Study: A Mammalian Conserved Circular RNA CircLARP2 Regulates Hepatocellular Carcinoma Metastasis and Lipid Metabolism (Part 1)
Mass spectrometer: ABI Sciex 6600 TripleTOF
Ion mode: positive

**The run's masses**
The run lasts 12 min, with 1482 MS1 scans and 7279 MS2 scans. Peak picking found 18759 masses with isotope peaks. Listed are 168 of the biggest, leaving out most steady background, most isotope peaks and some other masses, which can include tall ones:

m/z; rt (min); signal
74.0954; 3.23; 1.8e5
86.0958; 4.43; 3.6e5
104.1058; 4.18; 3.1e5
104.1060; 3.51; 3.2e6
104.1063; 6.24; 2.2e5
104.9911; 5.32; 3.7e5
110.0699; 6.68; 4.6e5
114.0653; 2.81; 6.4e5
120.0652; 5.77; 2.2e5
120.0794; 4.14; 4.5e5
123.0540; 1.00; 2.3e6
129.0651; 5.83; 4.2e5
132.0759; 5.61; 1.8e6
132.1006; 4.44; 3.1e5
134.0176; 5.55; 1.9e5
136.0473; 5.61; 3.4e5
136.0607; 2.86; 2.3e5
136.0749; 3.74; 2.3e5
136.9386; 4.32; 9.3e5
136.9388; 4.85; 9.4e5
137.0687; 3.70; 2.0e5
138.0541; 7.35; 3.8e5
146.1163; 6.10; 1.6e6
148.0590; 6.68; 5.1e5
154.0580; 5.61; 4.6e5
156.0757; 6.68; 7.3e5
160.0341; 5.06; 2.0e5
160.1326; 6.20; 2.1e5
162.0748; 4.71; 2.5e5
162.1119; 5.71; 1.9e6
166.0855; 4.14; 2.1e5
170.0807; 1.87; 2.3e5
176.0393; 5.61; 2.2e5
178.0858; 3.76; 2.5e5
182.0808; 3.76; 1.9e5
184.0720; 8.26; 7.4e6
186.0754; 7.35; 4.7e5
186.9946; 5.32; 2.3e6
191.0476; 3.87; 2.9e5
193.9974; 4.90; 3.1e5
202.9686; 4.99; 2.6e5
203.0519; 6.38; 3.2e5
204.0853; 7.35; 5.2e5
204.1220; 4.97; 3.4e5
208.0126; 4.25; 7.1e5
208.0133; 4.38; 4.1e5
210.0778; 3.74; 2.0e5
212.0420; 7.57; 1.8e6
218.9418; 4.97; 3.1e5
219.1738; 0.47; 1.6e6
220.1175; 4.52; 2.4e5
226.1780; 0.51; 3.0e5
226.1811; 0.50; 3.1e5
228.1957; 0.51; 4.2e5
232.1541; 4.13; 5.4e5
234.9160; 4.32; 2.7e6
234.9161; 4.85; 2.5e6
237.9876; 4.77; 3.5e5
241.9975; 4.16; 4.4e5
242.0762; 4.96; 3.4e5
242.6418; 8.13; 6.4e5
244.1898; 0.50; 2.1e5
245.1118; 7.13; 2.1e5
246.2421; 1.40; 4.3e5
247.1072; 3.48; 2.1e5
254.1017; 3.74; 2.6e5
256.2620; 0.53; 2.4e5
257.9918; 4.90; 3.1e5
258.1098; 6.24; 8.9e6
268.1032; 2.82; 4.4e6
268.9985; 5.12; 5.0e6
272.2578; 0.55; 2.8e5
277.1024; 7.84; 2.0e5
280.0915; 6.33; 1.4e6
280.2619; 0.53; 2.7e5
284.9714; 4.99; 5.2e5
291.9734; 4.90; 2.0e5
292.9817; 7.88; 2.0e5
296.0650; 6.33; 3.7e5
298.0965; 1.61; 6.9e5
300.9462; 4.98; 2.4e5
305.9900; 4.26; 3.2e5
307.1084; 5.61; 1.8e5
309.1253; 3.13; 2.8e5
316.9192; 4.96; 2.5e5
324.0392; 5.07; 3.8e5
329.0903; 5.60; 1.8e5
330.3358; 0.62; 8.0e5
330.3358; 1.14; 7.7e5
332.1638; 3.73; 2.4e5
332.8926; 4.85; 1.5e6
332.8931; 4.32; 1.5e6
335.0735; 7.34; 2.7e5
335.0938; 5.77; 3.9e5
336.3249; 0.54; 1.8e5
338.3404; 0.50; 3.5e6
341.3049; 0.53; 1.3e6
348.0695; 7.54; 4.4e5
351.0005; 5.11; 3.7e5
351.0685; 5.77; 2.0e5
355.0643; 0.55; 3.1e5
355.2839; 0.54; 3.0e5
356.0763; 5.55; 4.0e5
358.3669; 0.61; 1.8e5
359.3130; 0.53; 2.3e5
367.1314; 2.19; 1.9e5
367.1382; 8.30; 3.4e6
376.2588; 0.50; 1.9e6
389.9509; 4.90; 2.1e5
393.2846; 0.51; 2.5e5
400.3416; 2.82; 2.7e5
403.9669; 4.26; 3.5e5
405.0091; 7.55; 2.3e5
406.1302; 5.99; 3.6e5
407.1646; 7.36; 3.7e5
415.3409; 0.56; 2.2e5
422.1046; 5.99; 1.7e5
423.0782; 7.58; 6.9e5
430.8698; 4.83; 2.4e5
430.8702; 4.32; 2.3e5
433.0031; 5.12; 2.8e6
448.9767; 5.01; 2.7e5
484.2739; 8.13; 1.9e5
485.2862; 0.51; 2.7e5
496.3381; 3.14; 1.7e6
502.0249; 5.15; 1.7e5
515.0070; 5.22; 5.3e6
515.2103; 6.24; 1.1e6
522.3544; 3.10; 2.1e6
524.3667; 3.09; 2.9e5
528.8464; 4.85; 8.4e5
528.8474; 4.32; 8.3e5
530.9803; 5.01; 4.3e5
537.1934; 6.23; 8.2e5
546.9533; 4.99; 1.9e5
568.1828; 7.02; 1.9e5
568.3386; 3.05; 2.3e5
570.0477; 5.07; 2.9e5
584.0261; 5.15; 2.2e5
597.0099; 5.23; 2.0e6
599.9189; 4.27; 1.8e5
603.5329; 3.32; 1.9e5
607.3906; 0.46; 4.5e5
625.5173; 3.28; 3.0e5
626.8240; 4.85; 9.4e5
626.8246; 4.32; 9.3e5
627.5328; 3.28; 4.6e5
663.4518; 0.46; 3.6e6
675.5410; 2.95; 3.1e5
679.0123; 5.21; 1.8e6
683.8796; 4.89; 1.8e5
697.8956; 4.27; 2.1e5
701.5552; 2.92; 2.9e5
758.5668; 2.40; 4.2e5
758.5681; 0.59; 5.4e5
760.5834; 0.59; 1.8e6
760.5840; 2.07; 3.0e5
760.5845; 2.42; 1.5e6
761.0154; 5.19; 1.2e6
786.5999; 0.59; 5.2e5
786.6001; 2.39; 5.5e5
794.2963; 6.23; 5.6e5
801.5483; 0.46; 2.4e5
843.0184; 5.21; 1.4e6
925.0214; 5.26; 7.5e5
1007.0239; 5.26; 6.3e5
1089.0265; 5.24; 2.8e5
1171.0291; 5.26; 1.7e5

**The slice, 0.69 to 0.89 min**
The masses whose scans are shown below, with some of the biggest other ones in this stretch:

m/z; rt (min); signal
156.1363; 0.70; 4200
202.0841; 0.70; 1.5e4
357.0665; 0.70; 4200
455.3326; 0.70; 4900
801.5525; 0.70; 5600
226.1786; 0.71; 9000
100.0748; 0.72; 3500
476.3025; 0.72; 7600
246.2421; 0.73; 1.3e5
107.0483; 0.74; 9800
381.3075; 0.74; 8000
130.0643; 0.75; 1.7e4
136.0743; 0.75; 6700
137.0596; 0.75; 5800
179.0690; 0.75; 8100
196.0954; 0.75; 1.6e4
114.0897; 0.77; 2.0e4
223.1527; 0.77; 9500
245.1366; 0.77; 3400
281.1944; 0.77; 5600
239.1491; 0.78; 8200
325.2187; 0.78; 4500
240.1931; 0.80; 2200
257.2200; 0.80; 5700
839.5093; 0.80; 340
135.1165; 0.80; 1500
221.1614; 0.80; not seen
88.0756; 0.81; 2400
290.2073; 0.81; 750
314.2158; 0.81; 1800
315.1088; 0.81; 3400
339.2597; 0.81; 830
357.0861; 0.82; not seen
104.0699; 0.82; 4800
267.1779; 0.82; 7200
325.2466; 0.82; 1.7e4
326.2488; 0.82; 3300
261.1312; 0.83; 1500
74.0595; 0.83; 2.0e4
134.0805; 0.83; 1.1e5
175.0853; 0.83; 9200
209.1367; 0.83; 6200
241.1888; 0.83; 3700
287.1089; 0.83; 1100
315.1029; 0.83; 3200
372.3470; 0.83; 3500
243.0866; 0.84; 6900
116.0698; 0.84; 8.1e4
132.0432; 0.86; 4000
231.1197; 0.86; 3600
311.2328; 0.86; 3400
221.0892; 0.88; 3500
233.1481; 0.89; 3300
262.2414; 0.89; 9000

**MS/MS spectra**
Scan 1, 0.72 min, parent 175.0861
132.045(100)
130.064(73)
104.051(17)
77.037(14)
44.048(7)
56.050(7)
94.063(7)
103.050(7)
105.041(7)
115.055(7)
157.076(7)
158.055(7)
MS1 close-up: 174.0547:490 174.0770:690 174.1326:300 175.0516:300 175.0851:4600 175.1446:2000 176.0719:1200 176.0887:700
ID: Likely formula C10H10N2O ([M+H]+, ion C10H11N2O+). A better scan would help confirm this.
Fragment ions:
157.076 C10H9N2+
132.045 C8H6NO+
130.064 C9H8N+
115.055 C9H7+
56.050 C3H6N+

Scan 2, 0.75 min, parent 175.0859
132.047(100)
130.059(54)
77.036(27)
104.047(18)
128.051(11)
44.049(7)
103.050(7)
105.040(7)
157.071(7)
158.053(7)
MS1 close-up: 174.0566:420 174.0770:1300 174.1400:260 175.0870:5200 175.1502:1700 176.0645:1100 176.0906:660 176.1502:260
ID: Likely formula C10H10N2O ([M+H]+, ion C10H11N2O+). Some main peaks are unassigned, so the spectrum may be mixed.

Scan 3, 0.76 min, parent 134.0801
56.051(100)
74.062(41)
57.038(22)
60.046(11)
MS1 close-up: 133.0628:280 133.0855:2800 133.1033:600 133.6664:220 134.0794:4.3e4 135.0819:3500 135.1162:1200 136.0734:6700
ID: Ion formula C5H12NO3+; adduct and structure open. Another ion of the same compound would help confirm this.

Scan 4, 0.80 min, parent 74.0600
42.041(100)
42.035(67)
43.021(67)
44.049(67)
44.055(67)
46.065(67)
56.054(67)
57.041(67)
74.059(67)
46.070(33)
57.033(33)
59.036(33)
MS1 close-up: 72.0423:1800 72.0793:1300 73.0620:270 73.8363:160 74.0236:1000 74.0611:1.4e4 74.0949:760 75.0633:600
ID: Best ion formula, uncertain: C3H8NO+. Some main peaks are unassigned, so the spectrum may be mixed.

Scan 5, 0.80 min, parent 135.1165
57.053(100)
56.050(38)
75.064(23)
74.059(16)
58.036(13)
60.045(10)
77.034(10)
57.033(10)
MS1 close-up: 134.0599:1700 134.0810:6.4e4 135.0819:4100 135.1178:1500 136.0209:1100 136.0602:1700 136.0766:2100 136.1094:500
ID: No confident formula. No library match. The spectrum may be mixed.

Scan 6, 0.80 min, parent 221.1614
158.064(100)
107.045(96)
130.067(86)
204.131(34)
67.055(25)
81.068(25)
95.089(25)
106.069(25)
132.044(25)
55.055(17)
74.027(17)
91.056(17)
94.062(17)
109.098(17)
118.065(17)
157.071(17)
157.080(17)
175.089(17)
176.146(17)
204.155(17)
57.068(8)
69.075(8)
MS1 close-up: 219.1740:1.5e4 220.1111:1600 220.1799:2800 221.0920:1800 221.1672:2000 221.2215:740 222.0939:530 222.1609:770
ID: Low-mass fragments fit 67.055 C5H7+, 55.055 C4H7+. No confident formula. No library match.

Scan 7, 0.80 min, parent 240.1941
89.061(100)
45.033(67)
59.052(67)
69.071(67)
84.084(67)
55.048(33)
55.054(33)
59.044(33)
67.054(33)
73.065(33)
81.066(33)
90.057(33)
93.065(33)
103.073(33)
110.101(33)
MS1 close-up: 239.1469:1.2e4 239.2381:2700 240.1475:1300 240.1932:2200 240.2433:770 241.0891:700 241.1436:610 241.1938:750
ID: Best ion formula, uncertain: C12H27NNaO2+. Another ion of the same compound would help confirm this. Some main peaks are unassigned, so the spectrum may be mixed. The spectrum may be mixed.

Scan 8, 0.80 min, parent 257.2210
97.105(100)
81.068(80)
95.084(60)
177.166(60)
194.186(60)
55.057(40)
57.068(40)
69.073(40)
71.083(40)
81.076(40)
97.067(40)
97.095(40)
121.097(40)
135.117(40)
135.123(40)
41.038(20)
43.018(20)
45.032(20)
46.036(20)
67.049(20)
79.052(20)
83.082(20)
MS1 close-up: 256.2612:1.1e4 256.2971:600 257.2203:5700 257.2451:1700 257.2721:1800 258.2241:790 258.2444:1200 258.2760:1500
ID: Best ion formula, uncertain: C14H29N2O2+. The call may need more than this one scan. Some main peaks are unassigned, so the spectrum may be mixed.

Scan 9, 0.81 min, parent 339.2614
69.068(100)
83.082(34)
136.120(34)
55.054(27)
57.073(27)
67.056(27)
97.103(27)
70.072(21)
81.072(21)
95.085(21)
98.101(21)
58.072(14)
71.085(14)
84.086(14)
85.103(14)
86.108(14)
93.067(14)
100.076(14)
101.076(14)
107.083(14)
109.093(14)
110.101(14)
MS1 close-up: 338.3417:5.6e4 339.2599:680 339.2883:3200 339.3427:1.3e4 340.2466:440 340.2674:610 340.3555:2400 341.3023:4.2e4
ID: Low-mass fragments fit 71.085 C5H11+, 69.068 C5H9+, 55.054 C4H7+. No confident formula. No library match. The spectrum may be mixed.

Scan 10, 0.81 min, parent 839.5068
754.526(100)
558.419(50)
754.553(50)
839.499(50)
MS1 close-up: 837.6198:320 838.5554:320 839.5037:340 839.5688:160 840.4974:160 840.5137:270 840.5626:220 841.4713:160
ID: Best ion formula, uncertain: C48H72KN4O6+. Another ion of the same compound would help confirm this.
Fragment ions:
839.499 C48H72KN4O6+ precursor
754.553 C48H72N3O4+

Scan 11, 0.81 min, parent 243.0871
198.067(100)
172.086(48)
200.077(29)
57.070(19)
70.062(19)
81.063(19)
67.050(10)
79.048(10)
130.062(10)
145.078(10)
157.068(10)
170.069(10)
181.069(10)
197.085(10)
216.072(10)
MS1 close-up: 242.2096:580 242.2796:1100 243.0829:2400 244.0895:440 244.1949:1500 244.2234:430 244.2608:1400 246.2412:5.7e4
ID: Tentatively lumichrome, Cc1cc2nc3[nH]c(=O)[nH]c(=O)c3nc2cc1C or a related isomer (C12H10N4O2, [M+H]+). A better scan would help confirm this.
Fragment ions:
198.067 C11H8N3O+
172.086 C10H10N3+
Candidates for C12H10N4O2 [M+H]+, with the chance of each:
21% lumichrome, Cc1cc2nc3[nH]c(=O)[nH]c(=O)c3nc2cc1C
3% 9,10-dimethylbenzo[g]pteridine-2,4-dione, Cc1cccc2nc3c(=O)[nH]c(=O)nc-3n(C)c12
76% not listed

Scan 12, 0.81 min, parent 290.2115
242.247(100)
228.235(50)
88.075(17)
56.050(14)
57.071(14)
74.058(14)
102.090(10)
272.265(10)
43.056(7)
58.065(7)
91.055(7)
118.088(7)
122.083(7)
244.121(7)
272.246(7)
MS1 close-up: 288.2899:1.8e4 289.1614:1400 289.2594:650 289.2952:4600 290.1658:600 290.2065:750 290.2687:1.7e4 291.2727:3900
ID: Best ion formula, uncertain: C18H28NO2+. The call may need more than this one scan. Some main peaks are unassigned, so the spectrum may be mixed.

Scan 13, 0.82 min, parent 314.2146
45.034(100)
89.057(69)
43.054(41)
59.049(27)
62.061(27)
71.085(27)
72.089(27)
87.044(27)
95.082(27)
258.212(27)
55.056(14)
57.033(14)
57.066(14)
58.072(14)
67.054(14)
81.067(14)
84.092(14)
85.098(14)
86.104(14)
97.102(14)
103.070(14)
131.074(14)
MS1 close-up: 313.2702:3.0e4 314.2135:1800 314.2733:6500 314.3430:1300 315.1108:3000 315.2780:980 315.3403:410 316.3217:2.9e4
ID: Low-mass fragments fit 97.102 C7H13+, 87.044 C4H7O2+, 71.085 C5H11+, 62.061 C2H8NO+, 59.049 C3H7O+, 57.033 C3H5O+, 45.034 C2H5O+, 43.054 C3H7+. No confident formula. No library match. The spectrum may be mixed.

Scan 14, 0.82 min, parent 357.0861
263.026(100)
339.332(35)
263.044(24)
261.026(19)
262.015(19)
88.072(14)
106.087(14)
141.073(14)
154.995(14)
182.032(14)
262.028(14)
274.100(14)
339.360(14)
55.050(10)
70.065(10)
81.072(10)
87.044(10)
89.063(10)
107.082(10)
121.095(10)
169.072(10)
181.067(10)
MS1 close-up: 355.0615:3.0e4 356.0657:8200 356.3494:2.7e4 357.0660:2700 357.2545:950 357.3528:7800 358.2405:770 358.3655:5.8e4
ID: Low-mass fragments fit 106.087 C4H12NO2+, 87.044 C4H7O2+, 70.065 C4H8N+. No confident formula. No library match.

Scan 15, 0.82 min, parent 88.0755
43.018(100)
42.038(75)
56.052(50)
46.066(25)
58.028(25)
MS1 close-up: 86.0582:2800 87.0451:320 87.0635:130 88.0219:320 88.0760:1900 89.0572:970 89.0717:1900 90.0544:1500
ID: Likely formula C4H9NO ([M+H]+, ion C4H10NO+).
Fragment ions:
58.028 C2H4NO+
46.066 C2H8N+
43.018 C2H3O+
Candidates for C4H9NO [M+H]+, with the chance of each:
41% Dimethylacetamide, CC(=O)N(C)C
3% methyl N-methylethanimidate, CN=C(C)OC
56% not listed

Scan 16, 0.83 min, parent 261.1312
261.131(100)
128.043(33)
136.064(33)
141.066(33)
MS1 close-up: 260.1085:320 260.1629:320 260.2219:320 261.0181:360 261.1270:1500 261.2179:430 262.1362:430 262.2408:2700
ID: [M+Na]+ of C10H22O6; best candidate, uncertain: pentaethylene glycol, OCCOCCOCCOCCOCCO. Another ion of the same compound would help confirm this.

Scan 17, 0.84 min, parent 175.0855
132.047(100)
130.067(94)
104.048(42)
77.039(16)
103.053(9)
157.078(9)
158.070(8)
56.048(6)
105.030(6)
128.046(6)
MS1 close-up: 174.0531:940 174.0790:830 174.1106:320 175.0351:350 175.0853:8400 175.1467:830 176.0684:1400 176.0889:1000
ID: Ion formula C10H11N2O+; adduct and structure open. A better scan would help confirm this. Some main peaks are unassigned, so the spectrum may be mixed.

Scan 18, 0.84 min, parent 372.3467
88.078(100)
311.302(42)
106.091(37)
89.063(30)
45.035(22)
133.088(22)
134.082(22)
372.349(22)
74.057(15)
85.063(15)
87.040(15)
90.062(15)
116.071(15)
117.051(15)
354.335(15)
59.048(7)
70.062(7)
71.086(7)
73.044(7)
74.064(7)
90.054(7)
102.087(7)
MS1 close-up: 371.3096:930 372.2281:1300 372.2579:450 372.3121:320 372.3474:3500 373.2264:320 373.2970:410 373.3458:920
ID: Best ion formula, uncertain: C22H46NO3+. Some main peaks are unassigned, so the spectrum may be mixed.

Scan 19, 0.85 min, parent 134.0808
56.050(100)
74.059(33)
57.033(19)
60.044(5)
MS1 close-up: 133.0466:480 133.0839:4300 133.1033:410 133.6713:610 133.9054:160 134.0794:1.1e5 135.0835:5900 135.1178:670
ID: Likely formula C5H11NO3 ([M+H]+, ion C5H12NO3+).
Fragment ions:
74.059 C3H8NO+
60.044 C2H6NO+
57.033 C3H5O+
56.050 C3H6N+
Candidates for C5H11NO3 [M+H]+, with the chance of each:
19% methyl (2S,3S)-2-amino-3-hydroxybutanoate, COC(=O)C(N)C(C)O
15% N-(1,1-dihydroxypropan-2-yl)acetamide, CC(=O)NC(C)C(O)O
66% not listed

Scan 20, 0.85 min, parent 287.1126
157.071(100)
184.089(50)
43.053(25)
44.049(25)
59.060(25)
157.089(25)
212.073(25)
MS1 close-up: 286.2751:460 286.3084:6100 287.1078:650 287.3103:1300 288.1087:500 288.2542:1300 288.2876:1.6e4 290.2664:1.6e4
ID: Low-mass fragments fit 59.060 C2H7N2+, 44.049 C2H6N+. Candidate ion formulas, none certain: C14H15N4O3+ 0.36. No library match.

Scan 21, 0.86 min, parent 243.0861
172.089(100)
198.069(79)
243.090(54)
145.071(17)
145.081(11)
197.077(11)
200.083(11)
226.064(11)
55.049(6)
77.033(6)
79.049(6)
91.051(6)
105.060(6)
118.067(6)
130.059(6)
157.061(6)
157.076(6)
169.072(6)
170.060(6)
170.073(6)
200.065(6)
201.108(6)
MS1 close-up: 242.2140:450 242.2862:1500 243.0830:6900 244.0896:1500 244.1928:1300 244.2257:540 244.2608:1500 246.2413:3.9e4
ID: Best ion formula, uncertain: C12H11N4O2+. A better scan would help confirm this. Some main peaks are unassigned, so the spectrum may be mixed.

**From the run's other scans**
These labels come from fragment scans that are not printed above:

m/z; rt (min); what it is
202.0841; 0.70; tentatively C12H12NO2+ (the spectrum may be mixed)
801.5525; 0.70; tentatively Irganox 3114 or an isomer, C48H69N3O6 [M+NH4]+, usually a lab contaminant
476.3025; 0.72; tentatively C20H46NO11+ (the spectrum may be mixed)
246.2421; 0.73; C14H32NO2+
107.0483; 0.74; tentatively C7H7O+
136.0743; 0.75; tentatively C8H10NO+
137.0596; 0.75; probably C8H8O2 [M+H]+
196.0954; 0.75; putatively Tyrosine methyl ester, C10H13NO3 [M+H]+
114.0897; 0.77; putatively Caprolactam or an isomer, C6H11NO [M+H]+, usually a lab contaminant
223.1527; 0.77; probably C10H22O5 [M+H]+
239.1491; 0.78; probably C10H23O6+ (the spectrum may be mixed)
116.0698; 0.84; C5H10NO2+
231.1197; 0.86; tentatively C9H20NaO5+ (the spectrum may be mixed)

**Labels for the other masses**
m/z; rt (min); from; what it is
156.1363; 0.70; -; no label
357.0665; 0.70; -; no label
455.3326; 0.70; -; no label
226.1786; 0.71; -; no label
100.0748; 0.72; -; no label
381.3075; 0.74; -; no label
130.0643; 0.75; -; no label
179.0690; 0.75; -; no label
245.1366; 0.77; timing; probably [M+Na]+ of the molecule that gives 223.1527 (C10H22O5)
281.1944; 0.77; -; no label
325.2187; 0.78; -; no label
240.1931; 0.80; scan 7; tentatively C12H27NNaO2+ (the spectrum may be mixed)
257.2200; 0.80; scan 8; tentatively C14H29N2O2+ (the spectrum may be mixed)
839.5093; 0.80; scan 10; tentatively C48H72KN4O6+
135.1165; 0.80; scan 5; no label
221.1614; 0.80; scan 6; no label
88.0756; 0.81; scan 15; probably C4H9NO [M+H]+
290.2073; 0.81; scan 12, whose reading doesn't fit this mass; no label
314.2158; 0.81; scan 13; no label
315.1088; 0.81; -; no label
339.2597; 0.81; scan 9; no label
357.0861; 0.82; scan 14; no label
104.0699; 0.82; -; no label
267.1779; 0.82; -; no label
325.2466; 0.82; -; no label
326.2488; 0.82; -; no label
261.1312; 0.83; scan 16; tentatively pentaethylene glycol, C10H22O6 [M+Na]+, usually a lab contaminant
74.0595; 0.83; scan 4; tentatively C3H8NO+ (the spectrum may be mixed)
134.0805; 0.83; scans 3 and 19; probably C5H11NO3 [M+H]+
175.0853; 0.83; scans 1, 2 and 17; probably C10H10N2O [M+H]+
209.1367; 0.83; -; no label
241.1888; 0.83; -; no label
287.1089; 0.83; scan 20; no label
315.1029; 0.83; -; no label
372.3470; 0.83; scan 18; tentatively C22H46NO3+ (the spectrum may be mixed)
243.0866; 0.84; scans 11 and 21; tentatively lumichrome or an isomer, C12H10N4O2 [M+H]+
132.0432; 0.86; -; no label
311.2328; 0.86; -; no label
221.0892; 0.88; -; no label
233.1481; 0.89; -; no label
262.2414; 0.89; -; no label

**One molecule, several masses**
- At 0.77 min, 2 masses probably come from one molecule, C10H22O5: 223.1527 [M+H]+ and 245.1366 [M+Na]+.